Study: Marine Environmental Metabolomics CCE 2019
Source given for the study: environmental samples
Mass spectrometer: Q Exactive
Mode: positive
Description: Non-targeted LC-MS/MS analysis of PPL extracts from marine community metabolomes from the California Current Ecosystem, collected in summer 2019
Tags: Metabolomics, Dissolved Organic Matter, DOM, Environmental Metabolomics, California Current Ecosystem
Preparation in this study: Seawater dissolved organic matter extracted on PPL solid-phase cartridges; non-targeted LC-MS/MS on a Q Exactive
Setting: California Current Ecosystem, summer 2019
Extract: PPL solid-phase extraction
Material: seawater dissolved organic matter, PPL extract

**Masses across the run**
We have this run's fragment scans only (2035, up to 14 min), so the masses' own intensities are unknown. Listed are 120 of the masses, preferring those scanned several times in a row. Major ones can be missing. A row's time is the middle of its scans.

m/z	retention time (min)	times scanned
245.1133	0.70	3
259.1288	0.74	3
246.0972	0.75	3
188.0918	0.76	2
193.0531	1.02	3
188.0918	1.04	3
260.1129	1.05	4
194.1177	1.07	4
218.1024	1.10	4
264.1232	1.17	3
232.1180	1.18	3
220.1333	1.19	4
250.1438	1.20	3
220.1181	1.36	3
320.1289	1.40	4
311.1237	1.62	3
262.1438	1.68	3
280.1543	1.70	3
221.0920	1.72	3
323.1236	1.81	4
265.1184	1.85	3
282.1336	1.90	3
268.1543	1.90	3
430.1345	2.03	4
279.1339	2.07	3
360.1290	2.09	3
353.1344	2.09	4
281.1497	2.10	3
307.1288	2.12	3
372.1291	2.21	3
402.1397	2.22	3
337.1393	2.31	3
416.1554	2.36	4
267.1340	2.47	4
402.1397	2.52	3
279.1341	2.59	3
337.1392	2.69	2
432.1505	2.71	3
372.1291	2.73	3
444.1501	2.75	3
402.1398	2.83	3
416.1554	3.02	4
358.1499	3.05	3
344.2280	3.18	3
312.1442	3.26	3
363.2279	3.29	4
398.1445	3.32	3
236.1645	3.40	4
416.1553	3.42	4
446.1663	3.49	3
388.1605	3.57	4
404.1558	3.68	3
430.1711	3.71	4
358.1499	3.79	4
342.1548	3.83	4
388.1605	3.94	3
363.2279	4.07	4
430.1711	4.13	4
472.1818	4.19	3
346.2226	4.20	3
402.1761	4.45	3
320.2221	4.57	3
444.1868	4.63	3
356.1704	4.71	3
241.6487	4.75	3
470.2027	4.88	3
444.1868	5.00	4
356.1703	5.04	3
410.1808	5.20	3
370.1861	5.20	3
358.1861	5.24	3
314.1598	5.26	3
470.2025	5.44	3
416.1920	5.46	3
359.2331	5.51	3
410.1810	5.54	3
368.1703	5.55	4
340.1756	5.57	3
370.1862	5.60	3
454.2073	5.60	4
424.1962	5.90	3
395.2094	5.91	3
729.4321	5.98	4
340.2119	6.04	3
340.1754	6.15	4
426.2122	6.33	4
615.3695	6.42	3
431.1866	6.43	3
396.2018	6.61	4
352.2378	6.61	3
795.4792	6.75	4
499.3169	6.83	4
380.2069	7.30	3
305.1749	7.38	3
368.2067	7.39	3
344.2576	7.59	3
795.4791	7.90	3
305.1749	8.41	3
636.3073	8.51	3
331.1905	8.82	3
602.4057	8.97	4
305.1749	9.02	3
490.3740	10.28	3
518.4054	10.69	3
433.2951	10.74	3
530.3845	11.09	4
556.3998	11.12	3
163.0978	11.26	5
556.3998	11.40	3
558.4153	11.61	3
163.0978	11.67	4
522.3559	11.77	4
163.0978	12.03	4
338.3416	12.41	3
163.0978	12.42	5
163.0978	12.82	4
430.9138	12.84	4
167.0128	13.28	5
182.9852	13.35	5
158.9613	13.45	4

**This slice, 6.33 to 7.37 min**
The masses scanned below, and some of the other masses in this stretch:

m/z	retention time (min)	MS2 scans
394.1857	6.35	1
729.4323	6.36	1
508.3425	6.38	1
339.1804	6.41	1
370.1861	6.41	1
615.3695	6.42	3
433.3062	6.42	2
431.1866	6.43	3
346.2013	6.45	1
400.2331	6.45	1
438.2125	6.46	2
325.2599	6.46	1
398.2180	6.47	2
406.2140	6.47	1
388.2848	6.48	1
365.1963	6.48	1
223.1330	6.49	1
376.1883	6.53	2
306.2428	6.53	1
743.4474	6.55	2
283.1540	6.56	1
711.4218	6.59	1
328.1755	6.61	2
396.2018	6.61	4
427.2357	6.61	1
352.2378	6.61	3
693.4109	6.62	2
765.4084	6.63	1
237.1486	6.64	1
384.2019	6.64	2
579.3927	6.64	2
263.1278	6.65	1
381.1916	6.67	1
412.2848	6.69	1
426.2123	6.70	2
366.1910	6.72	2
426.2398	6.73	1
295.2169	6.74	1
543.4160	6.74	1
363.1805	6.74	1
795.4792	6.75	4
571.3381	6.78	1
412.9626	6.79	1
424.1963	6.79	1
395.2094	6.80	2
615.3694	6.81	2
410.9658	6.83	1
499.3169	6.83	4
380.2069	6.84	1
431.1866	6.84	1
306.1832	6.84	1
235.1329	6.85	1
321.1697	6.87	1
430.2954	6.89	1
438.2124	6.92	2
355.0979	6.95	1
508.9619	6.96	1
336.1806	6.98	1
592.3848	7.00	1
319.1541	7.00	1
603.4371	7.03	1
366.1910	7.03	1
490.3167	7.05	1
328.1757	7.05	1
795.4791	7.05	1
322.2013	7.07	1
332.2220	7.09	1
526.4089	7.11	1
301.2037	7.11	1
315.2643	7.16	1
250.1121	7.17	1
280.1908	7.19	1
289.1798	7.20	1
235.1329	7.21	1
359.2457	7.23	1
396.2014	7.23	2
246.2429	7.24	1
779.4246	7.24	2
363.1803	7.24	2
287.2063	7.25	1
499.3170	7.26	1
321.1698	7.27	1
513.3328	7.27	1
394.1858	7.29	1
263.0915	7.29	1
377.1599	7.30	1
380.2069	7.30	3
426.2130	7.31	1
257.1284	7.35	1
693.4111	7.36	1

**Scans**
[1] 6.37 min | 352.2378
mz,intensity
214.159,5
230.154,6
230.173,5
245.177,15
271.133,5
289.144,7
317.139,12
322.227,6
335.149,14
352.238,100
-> Likely calcium adduct ion: CaC15H38NO5+. (p = 0.50)

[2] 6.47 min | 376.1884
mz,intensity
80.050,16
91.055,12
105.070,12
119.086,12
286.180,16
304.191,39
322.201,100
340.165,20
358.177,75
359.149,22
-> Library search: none. Formula: undetermined. Fragments with one fitting formula: 119.086 C9H11+, 105.070 C8H9+, 91.055 C7H7+, 80.050 C5H6N+.

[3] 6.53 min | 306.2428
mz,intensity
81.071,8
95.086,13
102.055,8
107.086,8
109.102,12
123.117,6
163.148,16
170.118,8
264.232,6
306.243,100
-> Composition C19H32NO2+; not identified further. (p = 0.99).
Peaks:
  m/z 306.243 precursor
  m/z 264.232 C17H30NO+ loss of C2H2O
  m/z 170.118 C9H16NO2+
  m/z 163.148 C12H19+
  m/z 123.117 C9H15+
  m/z 109.102 C8H13+
  m/z 107.086 C8H11+
  m/z 102.055 C4H8NO2+
  m/z 95.086 C7H11+
  m/z 81.071 C6H9+

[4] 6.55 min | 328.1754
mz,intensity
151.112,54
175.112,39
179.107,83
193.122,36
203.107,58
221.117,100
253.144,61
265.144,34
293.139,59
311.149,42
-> Composition C16H26NO6+; not identified further. (p = 0.99).
Peaks:
  m/z 311.149 C16H23O6+ loss of NH3
  m/z 293.139 C16H21O5+ loss of H2O + NH3
  m/z 265.144 C15H21O4+ loss of CH5NO2
  m/z 253.144 C14H21O4+ loss of C2H5NO2
  m/z 221.117 C13H17O3+
  m/z 203.107 C13H15O2+
  m/z 193.122 C12H17O2+
  m/z 179.107 C11H15O2+
  m/z 175.112 C12H15O+
  m/z 151.112 C10H15O+

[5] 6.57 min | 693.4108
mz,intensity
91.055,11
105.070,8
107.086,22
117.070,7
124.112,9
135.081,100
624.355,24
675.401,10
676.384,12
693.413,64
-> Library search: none. Ranked ion formulas (unconfirmed): C40H57N2O8+, score 0.73; C32H61N4O10S+, score 0.18. Under C40H57N2O8+: assigned ions: 675.401 C40H55N2O7+, 624.355 C36H50NO8+, 135.081 C9H11O+, 124.112 C8H14N+, 117.070 C9H9+, 107.086 C8H11+, 105.070 C8H9+, 91.055 C7H7+.

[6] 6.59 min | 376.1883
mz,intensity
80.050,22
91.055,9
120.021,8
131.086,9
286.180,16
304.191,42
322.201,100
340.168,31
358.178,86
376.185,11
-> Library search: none. Formula: undetermined. Mass differences fit 2 H2O to 340.168. Fragments with one fitting formula: 131.086 C10H11+, 91.055 C7H7+, 80.050 C5H6N+.

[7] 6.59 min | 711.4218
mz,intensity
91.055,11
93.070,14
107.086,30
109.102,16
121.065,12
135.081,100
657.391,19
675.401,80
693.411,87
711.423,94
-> Best ion formula, uncertain: C40H59N2O9+. (p = 0.58).
Peaks:
  m/z 711.423 precursor
  m/z 693.411 C40H57N2O8+ loss of H2O
  m/z 675.401 C40H55N2O7+ loss of 2 H2O
  m/z 657.391 C40H53N2O6+ loss of 3 H2O
  m/z 135.081 C9H11O+
  m/z 121.065 C8H9O+
  m/z 109.102 C8H13+
  m/z 107.086 C8H11+
  m/z 93.070 C7H9+
  m/z 91.055 C7H7+

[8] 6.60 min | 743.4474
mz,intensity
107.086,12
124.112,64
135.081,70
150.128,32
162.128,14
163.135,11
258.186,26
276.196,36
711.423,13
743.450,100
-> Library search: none. Ranked ion formulas (unconfirmed): C41H63N2O10+, score 0.64. If right, neutral C41H62N2O10, [M+H]+. Under C41H63N2O10+: peaks explained: 711.423 C40H59N2O9+, 276.196 C17H26NO2+, 258.186 C17H24NO+, 162.128 C11H16N+, 150.128 C10H16N+, 135.081 C9H11O+, 124.112 C8H14N+, 107.086 C8H11+. Mass differences fit CH4O to 711.423.

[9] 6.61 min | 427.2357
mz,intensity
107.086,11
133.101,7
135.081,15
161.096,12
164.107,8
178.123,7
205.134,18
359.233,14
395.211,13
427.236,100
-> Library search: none. Ranked ion formulas (unconfirmed): C22H36ClN2O4+, score 0.10. Mass differences fit CH4O to 395.211. Fragments with one fitting formula: 164.107 C10H14NO+, 161.096 C11H13O+, 135.081 C9H11O+, 133.101 C10H13+, 107.086 C8H11+.

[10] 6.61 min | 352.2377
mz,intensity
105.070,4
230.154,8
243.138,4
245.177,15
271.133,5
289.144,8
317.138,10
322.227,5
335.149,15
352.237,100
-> Likely calcium adduct ion: CaC15H38NO5+. (p = 0.50)

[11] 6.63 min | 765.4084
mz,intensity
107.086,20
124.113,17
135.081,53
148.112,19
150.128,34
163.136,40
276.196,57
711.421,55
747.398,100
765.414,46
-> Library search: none. Formula: undetermined. Fragments with one fitting formula: 150.128 C10H16N+, 135.081 C9H11O+, 124.113 C8H14N+, 107.086 C8H11+.

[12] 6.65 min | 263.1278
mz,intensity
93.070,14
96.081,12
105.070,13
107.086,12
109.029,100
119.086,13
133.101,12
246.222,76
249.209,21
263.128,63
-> Composition C15H19O4+; not identified further. (p = 1.00).
Peaks:
  m/z 263.128 precursor
  m/z 133.101 C10H13+
  m/z 119.086 C9H11+
  m/z 109.029 C6H5O2+
  m/z 107.086 C8H11+
  m/z 105.070 C8H9+
  m/z 93.070 C7H9+

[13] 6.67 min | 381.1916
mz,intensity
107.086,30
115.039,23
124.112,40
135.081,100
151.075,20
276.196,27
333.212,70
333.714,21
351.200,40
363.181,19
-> Best ion formula, uncertain: C20H29O7+. This ion alone may not settle the call. (p = 0.84).
Peaks:
  m/z 363.181 C20H27O6+ loss of H2O
  m/z 151.075 C9H11O2+
  m/z 135.081 C9H11O+
  m/z 115.039 C5H7O3+
  m/z 107.086 C8H11+

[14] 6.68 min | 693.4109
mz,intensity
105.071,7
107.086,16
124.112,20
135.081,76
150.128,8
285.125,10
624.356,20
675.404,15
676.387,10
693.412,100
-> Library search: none. Ranked ion formulas (unconfirmed): C40H57N2O8+, score 0.78. If right, neutral C40H56N2O8, [M+H]+. Under C40H57N2O8+: peaks explained: 676.387 C40H54NO8+, 675.404 C40H55N2O7+, 624.356 C36H50NO8+, 285.125 C16H17N2O3+, 150.128 C10H16N+, 135.081 C9H11O+, 124.112 C8H14N+, 107.086 C8H11+, 105.071 C8H9+. Mass differences fit NH3 to 676.387, H2O to 675.404.

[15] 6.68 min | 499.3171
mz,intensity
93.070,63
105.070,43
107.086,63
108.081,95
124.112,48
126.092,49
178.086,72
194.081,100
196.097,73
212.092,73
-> Best ion formula, uncertain: C29H43N2O5+. This scan alone may not settle the call. (p = 0.80).
Peaks:
  m/z 212.092 C10H14NO4+
  m/z 196.097 C10H14NO3+
  m/z 194.081 C10H12NO3+
  m/z 178.086 C10H12NO2+
  m/z 126.092 C7H12NO+
  m/z 124.112 C8H14N+
  m/z 108.081 C7H10N+
  m/z 107.086 C8H11+
  m/z 105.070 C8H9+
  m/z 93.070 C7H9+

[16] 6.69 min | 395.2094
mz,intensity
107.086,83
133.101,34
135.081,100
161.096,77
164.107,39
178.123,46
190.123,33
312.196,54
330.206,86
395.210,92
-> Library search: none. Formula: undetermined. Fragments with one fitting formula: 164.107 C10H14NO+, 161.096 C11H13O+, 135.081 C9H11O+, 133.101 C10H13+, 107.086 C8H11+.

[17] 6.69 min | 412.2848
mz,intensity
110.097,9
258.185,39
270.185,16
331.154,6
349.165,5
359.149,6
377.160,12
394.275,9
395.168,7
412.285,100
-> Composition C26H38NO3+; not identified further. (p = 0.97).
Peaks:
  m/z 412.285 precursor
  m/z 394.275 C26H36NO2+ loss of H2O
  m/z 258.185 C17H24NO+
  m/z 110.097 C7H12N+

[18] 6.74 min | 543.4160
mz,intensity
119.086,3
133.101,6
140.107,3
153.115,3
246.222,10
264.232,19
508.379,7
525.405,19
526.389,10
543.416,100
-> Composition C33H55N2O4+; not identified further. (p = 0.94).
Peaks:
  m/z 543.416 precursor
  m/z 525.405 C33H53N2O3+ loss of H2O
  m/z 264.232 C17H30NO+
  m/z 246.222 C17H28N+
  m/z 140.107 C8H14NO+
  m/z 133.101 C10H13+
  m/z 119.086 C9H11+

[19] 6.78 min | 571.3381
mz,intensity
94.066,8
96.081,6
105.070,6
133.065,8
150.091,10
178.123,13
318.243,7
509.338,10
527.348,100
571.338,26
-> Likely formula C32H46N2O7 ([M+H]+, ion C32H47N2O7+). (p = 0.90).
Peaks:
  m/z 571.338 precursor
  m/z 527.348 C31H47N2O5+ loss of CO2
  m/z 509.338 C31H45N2O4+ loss of CH2O3
  m/z 178.123 C11H16NO+
  m/z 150.091 C9H12NO+
  m/z 133.065 C9H9O+
  m/z 105.070 C8H9+
  m/z 96.081 C6H10N+
  m/z 94.066 C6H8N+

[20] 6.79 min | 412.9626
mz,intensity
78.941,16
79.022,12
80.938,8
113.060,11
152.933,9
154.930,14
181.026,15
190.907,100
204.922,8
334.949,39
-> Likely inorganic or metal-containing ion. (p = 0.80)

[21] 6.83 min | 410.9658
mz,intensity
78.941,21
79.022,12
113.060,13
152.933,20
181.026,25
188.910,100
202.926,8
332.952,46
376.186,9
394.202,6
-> Likely inorganic or metal-containing ion. (p = 0.80)

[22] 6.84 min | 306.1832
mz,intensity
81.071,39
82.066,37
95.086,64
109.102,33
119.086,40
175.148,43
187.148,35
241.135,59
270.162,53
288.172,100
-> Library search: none. Formula: undetermined. Mass differences fit 2 H2O to 270.162. Fragments with one fitting formula: 119.086 C9H11+, 109.102 C8H13+, 95.086 C7H11+, 82.066 C5H8N+, 81.071 C6H9+.

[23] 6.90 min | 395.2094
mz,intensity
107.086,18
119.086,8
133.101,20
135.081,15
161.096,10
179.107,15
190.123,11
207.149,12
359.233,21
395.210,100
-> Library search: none. Formula: undetermined. Mass differences fit HCl to 359.233. Fragments with one fitting formula: 135.081 C9H11O+, 133.101 C10H13+, 119.086 C9H11+, 107.086 C8H11+.

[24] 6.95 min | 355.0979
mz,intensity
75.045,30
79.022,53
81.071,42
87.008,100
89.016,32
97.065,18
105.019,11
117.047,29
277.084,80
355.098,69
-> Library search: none. Formula: undetermined. Fragments with one fitting formula: 105.019 C3H5O4+, 97.065 C6H9O+, 87.008 C3H3O3+, 81.071 C6H9+, 75.045 C3H7O2+.

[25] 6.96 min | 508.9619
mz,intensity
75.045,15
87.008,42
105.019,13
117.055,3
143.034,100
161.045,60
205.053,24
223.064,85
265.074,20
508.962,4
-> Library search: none. Formula: undetermined. Fragments with one fitting formula: 105.019 C3H5O4+, 87.008 C3H3O3+, 75.045 C3H7O2+.

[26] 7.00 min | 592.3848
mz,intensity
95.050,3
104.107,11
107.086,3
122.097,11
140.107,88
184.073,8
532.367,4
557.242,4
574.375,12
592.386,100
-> Best ion formula, uncertain: C33H54NO8+. This scan alone may not settle the call. (p = 0.89).
Peaks:
  m/z 592.386 precursor
  m/z 574.375 C33H52NO7+ loss of H2O
  m/z 140.107 C8H14NO+
  m/z 122.097 C8H12N+
  m/z 104.107 C5H14NO+

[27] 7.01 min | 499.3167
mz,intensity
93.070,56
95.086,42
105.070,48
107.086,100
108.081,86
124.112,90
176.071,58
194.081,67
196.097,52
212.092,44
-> Best ion formula, uncertain: C29H43N2O5+. (p = 0.82).
Peaks:
  m/z 212.092 C10H14NO4+
  m/z 196.097 C10H14NO3+
  m/z 194.081 C10H12NO3+
  m/z 176.071 C10H10NO2+
  m/z 124.112 C8H14N+
  m/z 108.081 C7H10N+
  m/z 107.086 C8H11+
  m/z 105.070 C8H9+
  m/z 95.086 C7H11+
  m/z 93.070 C7H9+

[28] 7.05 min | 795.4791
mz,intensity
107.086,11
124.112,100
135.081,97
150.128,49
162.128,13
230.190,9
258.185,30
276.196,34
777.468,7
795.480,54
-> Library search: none. Formula: undetermined. Fragments with one fitting formula: 162.128 C11H16N+, 150.128 C10H16N+, 135.081 C9H11O+, 124.112 C8H14N+, 107.086 C8H11+.

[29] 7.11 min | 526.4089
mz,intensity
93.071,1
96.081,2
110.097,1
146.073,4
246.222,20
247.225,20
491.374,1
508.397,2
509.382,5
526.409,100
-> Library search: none. Formula: undetermined. Fragments with one fitting formula: 110.097 C7H12N+, 96.081 C6H10N+, 93.071 C7H9+.

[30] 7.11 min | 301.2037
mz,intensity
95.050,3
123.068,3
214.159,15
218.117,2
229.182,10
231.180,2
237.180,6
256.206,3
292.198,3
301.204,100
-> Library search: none. Formula: undetermined. Fragments with one fitting formula: 95.050 C6H7O+.

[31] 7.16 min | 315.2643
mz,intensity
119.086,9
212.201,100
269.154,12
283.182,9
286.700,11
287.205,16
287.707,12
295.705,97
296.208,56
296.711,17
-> Composition C17H35N2O3+; not identified further.

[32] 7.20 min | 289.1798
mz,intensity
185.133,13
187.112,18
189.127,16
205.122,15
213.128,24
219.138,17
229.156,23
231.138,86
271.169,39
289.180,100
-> Composition C18H25O3+; not identified further. (p = 1.00).
Peaks:
  m/z 289.180 precursor
  m/z 231.138 C15H19O2+ loss of C3H6O
  m/z 219.138 C14H19O2+ loss of C4H6O
  m/z 213.128 C15H17O+ loss of C3H8O2
  m/z 205.122 C13H17O2+ loss of C5H8O
  m/z 189.127 C13H17O+
  m/z 187.112 C13H15O+
  m/z 185.133 C14H17+

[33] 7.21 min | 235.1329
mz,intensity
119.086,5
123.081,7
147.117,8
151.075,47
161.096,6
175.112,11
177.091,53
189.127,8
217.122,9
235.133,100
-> Likely formula C14H18O3 ([M+H]+, ion C14H19O3+). (p = 0.76).
Peaks:
  m/z 235.133 precursor
  m/z 217.122 C14H17O2+ loss of H2O
  m/z 189.127 C13H17O+ loss of CH2O2
  m/z 177.091 C11H13O2+ loss of C3H6O
  m/z 175.112 C12H15O+ loss of C2H4O2
  m/z 161.096 C11H13O+ loss of C3H6O2
  m/z 151.075 C9H11O2+ loss of C5H8O
  m/z 147.117 C11H15+ loss of C3H4O3
  m/z 123.081 C8H11O+
  m/z 119.086 C9H11+

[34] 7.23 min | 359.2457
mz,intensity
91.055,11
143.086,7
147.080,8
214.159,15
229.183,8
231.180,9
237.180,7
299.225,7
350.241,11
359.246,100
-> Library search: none. Formula: undetermined. Mass differences fit C2H4O2 to 299.225. Fragments with one fitting formula: 147.080 C10H11O+, 143.086 C11H11+, 91.055 C7H7+. Commonly read as 91.055 (benzyl or tropylium), though other structures fit.

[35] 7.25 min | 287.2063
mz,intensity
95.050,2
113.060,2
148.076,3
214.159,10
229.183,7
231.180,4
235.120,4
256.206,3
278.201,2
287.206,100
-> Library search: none. Formula: undetermined.

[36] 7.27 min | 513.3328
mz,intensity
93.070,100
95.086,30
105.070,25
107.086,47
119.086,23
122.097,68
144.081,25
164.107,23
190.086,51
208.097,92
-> Best ion formula, uncertain: C30H45N2O5+. (p = 0.82).
Peaks:
  m/z 208.097 C11H14NO3+
  m/z 190.086 C11H12NO2+
  m/z 164.107 C10H14NO+
  m/z 144.081 C10H10N+
  m/z 122.097 C8H12N+
  m/z 119.086 C9H11+
  m/z 107.086 C8H11+
  m/z 105.070 C8H9+
  m/z 95.086 C7H11+
  m/z 93.070 C7H9+

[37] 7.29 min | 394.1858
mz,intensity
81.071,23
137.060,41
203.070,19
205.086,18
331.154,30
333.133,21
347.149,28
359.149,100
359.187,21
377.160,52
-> Likely formula C20H24O7 ([M+NH4]+, ion C20H28NO7+). (p = 0.96).
Peaks:
  m/z 377.160 C20H25O7+ loss of NH3
  m/z 359.149 C20H23O6+ loss of H2O + NH3
  m/z 331.154 C19H23O5+ loss of CH5NO2
  m/z 205.086 C12H13O3+
  m/z 203.070 C12H11O3+
  m/z 137.060 C8H9O2+
  m/z 81.071 C6H9+

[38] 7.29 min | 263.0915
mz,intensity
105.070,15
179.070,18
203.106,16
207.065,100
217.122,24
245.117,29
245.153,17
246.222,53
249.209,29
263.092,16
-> Best ion formula, uncertain: C14H15O5+. (p = 0.65).
Peaks:
  m/z 263.092 precursor
  m/z 207.065 C11H11O4+ loss of C3H4O
  m/z 179.070 C10H11O3+ loss of C4H4O2
  m/z 105.070 C8H9+

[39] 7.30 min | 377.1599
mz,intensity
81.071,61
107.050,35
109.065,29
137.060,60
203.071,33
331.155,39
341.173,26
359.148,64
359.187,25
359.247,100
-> Elutes with scan 37, and together they fit one molecule, C20H24O7, as [M+NH4]+ there and [M+H]+ here. Without that clue: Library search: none. Formula: undetermined. Mass differences fit CH2O2 to 331.155. Fragments with one fitting formula: 109.065 C7H9O+, 107.050 C7H7O+, 81.071 C6H9+.

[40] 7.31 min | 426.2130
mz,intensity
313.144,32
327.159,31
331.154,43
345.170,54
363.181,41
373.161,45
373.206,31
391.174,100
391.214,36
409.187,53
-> Likely formula C21H28O8 ([M+NH4]+, ion C21H32NO8+). (p = 0.99).
Peaks:
  m/z 409.187 C21H29O8+ loss of NH3
  m/z 363.181 C20H27O6+ loss of CH5NO2
  m/z 345.170 C20H25O5+
  m/z 331.154 C19H23O5+

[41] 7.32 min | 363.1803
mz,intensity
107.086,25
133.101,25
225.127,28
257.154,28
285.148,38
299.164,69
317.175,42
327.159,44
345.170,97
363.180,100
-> Likely formula C20H26O6 ([M+H]+, ion C20H27O6+). (p = 0.92).
Peaks:
  m/z 363.180 precursor
  m/z 327.159 C20H23O4+ loss of 2 H2O
  m/z 317.175 C19H25O4+ loss of CH2O2
  m/z 299.164 C19H23O3+ loss of CH2O2 + H2O
  m/z 257.154 C17H21O2+
  m/z 225.127 C16H17O+
  m/z 133.101 C10H13+
  m/z 107.086 C8H11+

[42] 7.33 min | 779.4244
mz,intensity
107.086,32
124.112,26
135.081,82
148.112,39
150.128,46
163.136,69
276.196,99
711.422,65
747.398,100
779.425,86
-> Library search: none. Formula: undetermined. Fragments with one fitting formula: 150.128 C10H16N+, 148.112 C10H14N+, 135.081 C9H11O+, 124.112 C8H14N+, 107.086 C8H11+.

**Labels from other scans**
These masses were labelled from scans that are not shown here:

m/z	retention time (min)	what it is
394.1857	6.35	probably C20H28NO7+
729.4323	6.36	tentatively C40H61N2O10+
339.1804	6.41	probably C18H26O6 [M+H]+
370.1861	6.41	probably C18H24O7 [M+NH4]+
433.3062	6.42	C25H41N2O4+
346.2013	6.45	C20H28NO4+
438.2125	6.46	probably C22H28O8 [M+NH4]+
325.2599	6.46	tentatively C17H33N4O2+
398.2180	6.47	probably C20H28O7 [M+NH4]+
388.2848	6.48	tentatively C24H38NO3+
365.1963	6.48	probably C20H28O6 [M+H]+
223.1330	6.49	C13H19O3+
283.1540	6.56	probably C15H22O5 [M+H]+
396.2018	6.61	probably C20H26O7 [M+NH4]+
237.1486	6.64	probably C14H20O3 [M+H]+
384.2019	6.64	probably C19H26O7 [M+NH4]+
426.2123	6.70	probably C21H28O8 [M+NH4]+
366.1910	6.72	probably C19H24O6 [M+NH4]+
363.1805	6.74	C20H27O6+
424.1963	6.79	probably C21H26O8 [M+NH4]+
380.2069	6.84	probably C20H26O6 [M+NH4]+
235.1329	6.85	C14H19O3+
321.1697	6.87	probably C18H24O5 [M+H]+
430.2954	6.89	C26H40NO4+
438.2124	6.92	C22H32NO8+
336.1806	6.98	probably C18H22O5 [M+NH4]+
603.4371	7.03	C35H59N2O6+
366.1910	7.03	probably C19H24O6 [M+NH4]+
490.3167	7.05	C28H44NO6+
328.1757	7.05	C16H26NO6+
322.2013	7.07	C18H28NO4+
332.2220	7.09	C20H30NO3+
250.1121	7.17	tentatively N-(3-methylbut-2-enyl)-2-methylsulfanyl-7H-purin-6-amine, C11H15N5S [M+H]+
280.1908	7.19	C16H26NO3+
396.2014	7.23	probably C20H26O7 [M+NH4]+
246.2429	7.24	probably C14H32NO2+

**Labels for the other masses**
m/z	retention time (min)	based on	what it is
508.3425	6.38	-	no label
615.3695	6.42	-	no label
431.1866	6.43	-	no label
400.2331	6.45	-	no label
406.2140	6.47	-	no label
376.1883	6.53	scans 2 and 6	no label
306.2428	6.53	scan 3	C19H32NO2+
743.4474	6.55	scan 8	no label
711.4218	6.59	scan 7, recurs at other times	tentatively C40H59N2O9+ (perhaps background, or a peak's tail)
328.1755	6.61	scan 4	C16H26NO6+
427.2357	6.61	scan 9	no label
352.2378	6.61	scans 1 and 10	probably a calcium adduct ion
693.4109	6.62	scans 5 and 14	no label
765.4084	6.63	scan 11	no label
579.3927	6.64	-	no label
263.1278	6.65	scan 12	C15H19O4+
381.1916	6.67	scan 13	tentatively C20H29O7+
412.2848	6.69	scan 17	C26H38NO3+
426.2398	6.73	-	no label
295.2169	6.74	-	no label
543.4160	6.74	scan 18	C33H55N2O4+
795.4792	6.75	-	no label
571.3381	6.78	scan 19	probably C32H46N2O7 [M+H]+
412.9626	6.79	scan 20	probably an inorganic or metal-containing ion
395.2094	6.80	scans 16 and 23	no label
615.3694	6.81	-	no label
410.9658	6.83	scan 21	probably an inorganic or metal-containing ion
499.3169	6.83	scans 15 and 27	tentatively C29H43N2O5+
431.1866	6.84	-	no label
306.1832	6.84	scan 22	no label
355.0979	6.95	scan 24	no label
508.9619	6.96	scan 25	no label
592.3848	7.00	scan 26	tentatively C33H54NO8+
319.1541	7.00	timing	probably [M+H]+ of the molecule that gives 336.1806 (C18H22O5)
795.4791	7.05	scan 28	no label
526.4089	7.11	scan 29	no label
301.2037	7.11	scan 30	no label
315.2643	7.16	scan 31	probably C17H35N2O3+
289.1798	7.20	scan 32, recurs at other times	C18H25O3+ (perhaps background, or a peak's tail)
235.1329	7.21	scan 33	probably C14H18O3 [M+H]+
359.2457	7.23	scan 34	no label
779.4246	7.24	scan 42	no label
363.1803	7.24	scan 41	probably C20H26O6 [M+H]+
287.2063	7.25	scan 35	no label
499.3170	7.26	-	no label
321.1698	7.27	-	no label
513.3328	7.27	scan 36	tentatively C30H45N2O5+
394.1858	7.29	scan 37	probably C20H24O7 [M+NH4]+
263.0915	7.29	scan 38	tentatively C14H15O5+
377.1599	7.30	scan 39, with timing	probably [M+H]+ of the molecule that gives 394.1858 (C20H24O7)
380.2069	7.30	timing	probably [M+NH4]+ of the molecule that gives 363.1803 (C20H26O6)
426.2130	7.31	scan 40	probably C21H28O8 [M+NH4]+
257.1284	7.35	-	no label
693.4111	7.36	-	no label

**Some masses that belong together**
- At 6.98 min, 2 masses probably come from one molecule, C18H22O5: 336.1806 [M+NH4]+ and 319.1541 [M+H]+.
- At 7.24 min, 2 masses probably come from one molecule, C20H26O6: 363.1803 [M+H]+ and 380.2069 [M+NH4]+.
- At 7.29 min, 2 masses probably come from one molecule, C20H24O7: 394.1858 [M+NH4]+ and 377.1599 [M+H]+.